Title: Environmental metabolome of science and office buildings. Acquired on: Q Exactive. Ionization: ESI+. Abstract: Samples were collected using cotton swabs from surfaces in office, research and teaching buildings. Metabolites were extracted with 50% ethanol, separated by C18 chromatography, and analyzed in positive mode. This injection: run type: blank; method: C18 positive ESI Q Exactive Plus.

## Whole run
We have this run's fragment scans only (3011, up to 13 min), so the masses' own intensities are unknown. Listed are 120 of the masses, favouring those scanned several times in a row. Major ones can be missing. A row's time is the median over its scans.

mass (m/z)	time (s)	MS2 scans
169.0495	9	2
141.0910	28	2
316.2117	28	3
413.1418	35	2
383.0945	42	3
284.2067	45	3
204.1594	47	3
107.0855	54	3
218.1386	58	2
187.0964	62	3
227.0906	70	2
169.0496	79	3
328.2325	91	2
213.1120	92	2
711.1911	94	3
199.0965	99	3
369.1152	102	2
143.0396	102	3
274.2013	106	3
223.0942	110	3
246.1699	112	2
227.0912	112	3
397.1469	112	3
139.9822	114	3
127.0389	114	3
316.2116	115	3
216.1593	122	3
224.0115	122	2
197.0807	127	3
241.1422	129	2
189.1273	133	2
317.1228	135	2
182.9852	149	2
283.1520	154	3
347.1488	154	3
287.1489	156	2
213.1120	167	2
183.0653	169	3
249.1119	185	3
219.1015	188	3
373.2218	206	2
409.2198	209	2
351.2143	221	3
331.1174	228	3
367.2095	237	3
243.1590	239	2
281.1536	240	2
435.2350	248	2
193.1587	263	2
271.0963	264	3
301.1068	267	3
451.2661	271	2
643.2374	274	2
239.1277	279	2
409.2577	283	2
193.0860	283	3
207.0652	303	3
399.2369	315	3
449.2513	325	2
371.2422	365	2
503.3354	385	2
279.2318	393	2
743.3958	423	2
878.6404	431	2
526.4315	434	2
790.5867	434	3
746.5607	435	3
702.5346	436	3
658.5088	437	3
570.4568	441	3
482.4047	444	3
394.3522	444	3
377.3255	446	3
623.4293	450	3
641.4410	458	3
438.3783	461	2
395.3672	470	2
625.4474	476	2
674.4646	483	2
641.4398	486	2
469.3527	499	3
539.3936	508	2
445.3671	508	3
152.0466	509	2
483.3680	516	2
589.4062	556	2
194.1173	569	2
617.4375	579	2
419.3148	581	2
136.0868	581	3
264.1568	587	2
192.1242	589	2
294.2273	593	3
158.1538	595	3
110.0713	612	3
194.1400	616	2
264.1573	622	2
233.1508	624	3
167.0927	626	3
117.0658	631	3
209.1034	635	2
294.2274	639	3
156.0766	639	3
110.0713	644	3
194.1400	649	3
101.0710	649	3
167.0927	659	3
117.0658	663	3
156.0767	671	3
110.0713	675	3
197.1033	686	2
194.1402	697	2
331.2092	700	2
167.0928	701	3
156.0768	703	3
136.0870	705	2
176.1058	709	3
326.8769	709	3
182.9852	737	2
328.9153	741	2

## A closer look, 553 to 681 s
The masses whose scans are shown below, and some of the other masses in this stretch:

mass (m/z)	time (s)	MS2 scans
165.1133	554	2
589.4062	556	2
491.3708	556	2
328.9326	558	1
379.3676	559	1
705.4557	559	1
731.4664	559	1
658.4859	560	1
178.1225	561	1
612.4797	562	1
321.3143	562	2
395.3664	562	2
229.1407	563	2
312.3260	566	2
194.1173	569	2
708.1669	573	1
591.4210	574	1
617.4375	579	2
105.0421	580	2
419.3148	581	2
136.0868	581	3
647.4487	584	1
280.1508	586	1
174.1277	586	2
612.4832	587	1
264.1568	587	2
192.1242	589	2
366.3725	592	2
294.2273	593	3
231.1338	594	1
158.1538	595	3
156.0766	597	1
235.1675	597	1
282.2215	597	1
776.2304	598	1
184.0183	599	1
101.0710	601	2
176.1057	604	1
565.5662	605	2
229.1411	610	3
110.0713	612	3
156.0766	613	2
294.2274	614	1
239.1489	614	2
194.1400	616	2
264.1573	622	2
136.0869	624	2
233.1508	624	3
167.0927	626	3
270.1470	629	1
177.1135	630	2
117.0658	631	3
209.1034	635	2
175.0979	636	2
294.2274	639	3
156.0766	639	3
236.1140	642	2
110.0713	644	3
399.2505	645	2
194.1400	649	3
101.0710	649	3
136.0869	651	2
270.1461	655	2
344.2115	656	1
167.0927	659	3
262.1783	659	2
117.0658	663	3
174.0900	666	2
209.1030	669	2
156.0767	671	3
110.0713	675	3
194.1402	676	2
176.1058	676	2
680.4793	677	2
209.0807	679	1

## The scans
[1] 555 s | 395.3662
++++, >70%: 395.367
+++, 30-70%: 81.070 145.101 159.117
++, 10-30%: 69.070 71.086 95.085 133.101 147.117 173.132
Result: Likely formula C29H50O2 ([M+H-2H2O]+, ion C29H47+). Class: Steroids and steroid derivatives.
Assigned peaks:
69.070 = C5H9+
71.086 = C5H11+
81.070 = C6H9+
95.085 = C7H11+
133.101 = C10H13+
145.101 = C11H13+
147.117 = C11H15+
159.117 = C12H15+
173.132 = C13H17+
395.367 = C29H47+ (precursor)

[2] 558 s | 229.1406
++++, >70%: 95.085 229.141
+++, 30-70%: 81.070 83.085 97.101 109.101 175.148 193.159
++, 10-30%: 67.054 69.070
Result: Formula: undetermined. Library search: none.

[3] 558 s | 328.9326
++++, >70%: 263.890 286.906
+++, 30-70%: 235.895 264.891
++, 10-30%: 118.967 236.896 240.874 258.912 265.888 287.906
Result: Likely inorganic or metal-containing ion.

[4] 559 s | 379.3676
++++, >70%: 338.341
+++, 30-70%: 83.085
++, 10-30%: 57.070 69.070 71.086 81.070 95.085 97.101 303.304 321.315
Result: Candidate ion formulas, none certain: C24H47N2O+, score 0.59. The first would be C24H46N2O as [M+H]+. Under C24H47N2O+: assigned product ions: 338.341 C22H44NO+, 321.315 C22H41O+, 303.304 C22H39+, 97.101 C7H13+, 95.085 C7H11+, 83.085 C6H11+, 81.070 C6H9+, 71.086 C5H11+, 69.070 C5H9+, 57.070 C4H9+. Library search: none.

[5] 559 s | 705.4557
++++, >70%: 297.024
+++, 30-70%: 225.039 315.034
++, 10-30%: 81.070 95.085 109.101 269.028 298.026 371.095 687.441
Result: Tentative composition C40H65O10+.
Assigned peaks:
81.070 = C6H9+
95.085 = C7H11+
109.101 = C8H13+
225.039 = C10H9O6+
297.024 = C12H9O9+
315.034 = C12H11O10+

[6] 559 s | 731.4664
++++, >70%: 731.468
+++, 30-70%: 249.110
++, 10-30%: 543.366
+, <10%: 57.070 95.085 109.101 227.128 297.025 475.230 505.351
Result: By mass alone: 109.101 C8H13+, 95.085 C7H11+, 57.070 C4H9+. Formula: undetermined. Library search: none.

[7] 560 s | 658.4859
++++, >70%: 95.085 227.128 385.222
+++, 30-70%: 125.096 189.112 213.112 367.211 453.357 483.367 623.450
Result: Tentative composition C36H68NO9+.
Assigned peaks:
95.085 = C7H11+
189.112 = C9H17O4+
213.112 = C11H17O4+
227.128 = C12H19O4+
385.222 = C20H33O7+
453.357 = C27H49O5+
483.367 = C28H51O6+ loss of C8H17NO3
623.450 = C36H63O8+ loss of H2O + NH3

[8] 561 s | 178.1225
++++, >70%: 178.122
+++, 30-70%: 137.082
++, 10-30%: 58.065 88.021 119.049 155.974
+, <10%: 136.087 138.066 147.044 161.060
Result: Likely formula C11H16NO ([M]+, ion C11H16NO+).

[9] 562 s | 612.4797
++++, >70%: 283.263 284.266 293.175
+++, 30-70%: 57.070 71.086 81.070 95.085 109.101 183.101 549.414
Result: Likely formula C35H62O7 ([M+NH4]+, ion C35H66NO7+).
Assigned peaks:
57.070 = C4H9+
71.086 = C5H11+
81.070 = C6H9+
95.085 = C7H11+
109.101 = C8H13+
183.101 = C10H15O3+
283.263 = C18H35O2+
293.175 = C17H25O4+
549.414 = C33H57O6+

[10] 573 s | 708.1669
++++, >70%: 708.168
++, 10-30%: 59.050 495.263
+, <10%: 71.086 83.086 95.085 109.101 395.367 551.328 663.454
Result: By mass alone: 109.101 C8H13+, 95.085 C7H11+, 83.086 C6H11+, 71.086 C5H11+, 59.050 C3H7O+. Formula: undetermined. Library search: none.

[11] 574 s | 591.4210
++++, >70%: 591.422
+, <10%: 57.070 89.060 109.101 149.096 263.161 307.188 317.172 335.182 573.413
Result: By mass alone: 149.096 C10H13O+, 109.101 C8H13+, 89.060 C4H9O2+, 57.070 C4H9+. Often a marker: 89.060 (polyethylene glycol unit); isomers are possible. Candidate ion formulas, none certain: C33H60NaO7+, score 0.42. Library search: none.

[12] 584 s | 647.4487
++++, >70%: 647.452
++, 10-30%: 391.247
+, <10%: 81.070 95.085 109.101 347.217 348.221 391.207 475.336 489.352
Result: Tentative composition C36H64NaO8+.
Assigned peaks:
81.070 = C6H9+
95.085 = C7H11+
109.101 = C8H13+
391.247 = C23H35O5+
647.452 = C36H64NaO8+ (precursor)

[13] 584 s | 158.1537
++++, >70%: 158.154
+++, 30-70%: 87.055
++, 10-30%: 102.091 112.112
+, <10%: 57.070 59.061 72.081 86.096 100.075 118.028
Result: Likely formula C9H19NO ([M+H]+, ion C9H20NO+).

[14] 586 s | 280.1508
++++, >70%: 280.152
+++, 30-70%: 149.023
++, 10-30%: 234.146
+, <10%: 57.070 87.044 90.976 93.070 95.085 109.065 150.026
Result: Losses from the precursor: CH2O2 to 234.146. By mass alone: 109.065 C7H9O+, 95.085 C7H11+, 93.070 C7H9+, 87.044 C4H7O2+, 57.070 C4H9+. Formula: undetermined. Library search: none.

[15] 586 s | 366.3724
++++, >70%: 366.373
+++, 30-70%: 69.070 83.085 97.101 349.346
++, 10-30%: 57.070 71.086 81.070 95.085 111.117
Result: Likely formula C24H47NO ([M+H]+, ion C24H48NO+). Class: Fatty Acyls.
Assigned peaks:
57.070 = C4H9+
69.070 = C5H9+
71.086 = C5H11+
81.070 = C6H9+
83.085 = C6H11+
95.085 = C7H11+
97.101 = C7H13+
111.117 = C8H15+
349.346 = C24H45O+ loss of NH3
366.373 = C24H48NO+ (precursor)

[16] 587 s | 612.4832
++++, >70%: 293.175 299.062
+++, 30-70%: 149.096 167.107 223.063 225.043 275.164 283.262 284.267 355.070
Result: Likely formula C35H62O7 ([M+NH4]+, ion C35H66NO7+). A better scan would help confirm this.
Assigned peaks:
149.096 = C10H13O+
167.107 = C10H15O2+
275.164 = C17H23O3+
283.262 = C18H35O2+
293.175 = C17H25O4+

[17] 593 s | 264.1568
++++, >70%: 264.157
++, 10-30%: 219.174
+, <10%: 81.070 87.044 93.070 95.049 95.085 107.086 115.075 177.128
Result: Likely siloxane background ion. A better scan would help confirm this.

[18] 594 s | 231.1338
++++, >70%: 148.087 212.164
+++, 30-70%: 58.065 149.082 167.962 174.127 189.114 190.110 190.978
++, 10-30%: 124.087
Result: By mass alone: 149.082 C7H9N4+, 148.087 C8H10N3+, 124.087 C6H10N3+, 58.065 C3H8N+. Formula: undetermined. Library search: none.

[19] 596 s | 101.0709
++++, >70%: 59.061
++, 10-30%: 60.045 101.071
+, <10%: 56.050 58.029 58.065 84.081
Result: Likely formula C4H8N2O ([M+H]+, ion C4H9N2O+).
Assigned peaks:
56.050 = C3H6N+ loss of CH3NO
59.061 = C2H7N2+ loss of C2H2O
60.045 = C2H6NO+ loss of C2H3N
101.071 = C4H9N2O+ (precursor)

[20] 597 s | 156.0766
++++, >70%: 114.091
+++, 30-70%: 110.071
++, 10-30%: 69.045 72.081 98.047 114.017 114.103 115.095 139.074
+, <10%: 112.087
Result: The ion is C6H10N3O2+.

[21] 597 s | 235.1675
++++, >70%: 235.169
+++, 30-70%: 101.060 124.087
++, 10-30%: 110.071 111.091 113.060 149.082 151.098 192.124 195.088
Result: By mass alone: 151.098 C7H11N4+, 149.082 C7H9N4+, 124.087 C6H10N3+, 113.060 C6H9O2+, 110.071 C5H8N3+, 101.060 C5H9O2+. Often a marker: 110.071 (histidine immonium); isomers are possible. Formula: undetermined. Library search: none.

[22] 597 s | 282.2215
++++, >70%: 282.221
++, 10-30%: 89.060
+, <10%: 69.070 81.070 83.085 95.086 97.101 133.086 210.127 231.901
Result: Tentative composition C20H28N+. This spectrum alone may not be enough to confirm it.

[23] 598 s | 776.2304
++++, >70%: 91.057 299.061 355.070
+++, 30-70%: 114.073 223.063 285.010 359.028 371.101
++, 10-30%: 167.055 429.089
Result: Likely siloxane background ion.

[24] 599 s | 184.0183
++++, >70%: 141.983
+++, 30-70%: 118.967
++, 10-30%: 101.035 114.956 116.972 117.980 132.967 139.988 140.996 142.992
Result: Likely inorganic or metal-containing ion. A better scan would help confirm this.

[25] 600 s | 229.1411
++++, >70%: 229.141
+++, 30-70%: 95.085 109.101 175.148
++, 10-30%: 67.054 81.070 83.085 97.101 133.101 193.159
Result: Likely formula C10H22O4 ([M+Na]+, ion C10H22NaO4+). Class: Organooxygen compounds. Another ion of the same compound would help confirm this.
Assigned peaks:
67.054 = C5H7+
81.070 = C6H9+
83.085 = C6H11+
95.085 = C7H11+
97.101 = C7H13+
109.101 = C8H13+
133.101 = C10H13+
229.141 = C10H22NaO4+ (precursor)

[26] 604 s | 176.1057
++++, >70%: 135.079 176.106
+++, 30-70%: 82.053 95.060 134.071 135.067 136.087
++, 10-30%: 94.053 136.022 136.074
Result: By mass alone: 136.087 C7H10N3+, 135.067 C6H7N4+, 134.071 C7H8N3+. Formula: undetermined. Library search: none.

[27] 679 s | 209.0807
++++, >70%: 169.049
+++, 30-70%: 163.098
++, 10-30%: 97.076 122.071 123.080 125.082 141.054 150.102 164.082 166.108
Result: Tentative composition C11H13O4+.

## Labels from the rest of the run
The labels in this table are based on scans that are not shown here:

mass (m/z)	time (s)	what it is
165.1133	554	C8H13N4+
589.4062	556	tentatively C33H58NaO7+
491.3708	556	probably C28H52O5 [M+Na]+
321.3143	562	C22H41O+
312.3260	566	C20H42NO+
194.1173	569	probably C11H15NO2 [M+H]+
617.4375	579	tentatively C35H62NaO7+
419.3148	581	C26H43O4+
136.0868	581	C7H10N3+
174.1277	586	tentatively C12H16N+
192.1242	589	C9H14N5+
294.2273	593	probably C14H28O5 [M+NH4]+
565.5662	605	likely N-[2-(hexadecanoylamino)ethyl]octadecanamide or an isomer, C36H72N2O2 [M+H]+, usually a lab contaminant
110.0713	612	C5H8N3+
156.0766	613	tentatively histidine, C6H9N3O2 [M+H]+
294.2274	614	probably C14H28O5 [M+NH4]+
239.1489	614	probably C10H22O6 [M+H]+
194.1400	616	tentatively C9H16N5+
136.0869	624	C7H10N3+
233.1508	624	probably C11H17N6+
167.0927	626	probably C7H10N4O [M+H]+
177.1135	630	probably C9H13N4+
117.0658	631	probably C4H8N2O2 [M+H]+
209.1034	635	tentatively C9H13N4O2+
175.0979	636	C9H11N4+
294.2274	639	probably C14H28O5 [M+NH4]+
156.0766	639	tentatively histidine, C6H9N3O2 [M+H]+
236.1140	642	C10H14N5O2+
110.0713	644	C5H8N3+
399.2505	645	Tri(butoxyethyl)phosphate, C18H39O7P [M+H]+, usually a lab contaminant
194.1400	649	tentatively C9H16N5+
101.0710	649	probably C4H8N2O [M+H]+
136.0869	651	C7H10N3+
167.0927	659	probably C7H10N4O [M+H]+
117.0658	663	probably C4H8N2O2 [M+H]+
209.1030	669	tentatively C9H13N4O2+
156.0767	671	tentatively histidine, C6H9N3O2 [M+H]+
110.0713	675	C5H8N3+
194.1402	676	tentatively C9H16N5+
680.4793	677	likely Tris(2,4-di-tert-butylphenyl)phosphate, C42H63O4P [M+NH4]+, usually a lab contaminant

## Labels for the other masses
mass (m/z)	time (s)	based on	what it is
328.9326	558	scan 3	probably an inorganic or metal-containing ion
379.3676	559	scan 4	unknown
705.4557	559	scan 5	tentatively C40H65O10+
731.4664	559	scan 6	unknown
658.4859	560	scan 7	tentatively C36H68NO9+
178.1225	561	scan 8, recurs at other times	probably C11H16NO [M]+ (perhaps background, or a peak's tail)
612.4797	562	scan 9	probably C35H62O7 [M+NH4]+
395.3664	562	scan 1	probably C29H50O2 [M+H-2H2O]+
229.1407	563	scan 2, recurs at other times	unknown (perhaps background, or a peak's tail)
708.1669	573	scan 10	unknown
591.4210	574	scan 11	unknown
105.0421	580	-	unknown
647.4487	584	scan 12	tentatively C36H64NaO8+
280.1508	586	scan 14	unknown
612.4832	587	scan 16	probably C35H62O7 [M+NH4]+
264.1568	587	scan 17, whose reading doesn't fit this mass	unknown
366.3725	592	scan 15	probably C24H47NO [M+H]+
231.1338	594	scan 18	unknown
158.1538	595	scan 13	probably C9H19NO [M+H]+
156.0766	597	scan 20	probably C6H10N3O2+
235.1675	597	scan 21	unknown
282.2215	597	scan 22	tentatively C20H28N+
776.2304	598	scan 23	probably a siloxane background ion
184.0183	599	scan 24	probably an inorganic or metal-containing ion
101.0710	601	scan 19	probably C4H8N2O [M+H]+
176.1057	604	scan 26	unknown
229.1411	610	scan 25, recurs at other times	probably C10H22O4 [M+Na]+ (perhaps background, or a peak's tail)
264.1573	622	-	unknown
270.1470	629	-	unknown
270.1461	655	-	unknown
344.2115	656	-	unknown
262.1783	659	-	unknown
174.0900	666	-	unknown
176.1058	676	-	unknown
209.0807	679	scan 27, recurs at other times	tentatively C11H13O4+ (perhaps background, or a peak's tail)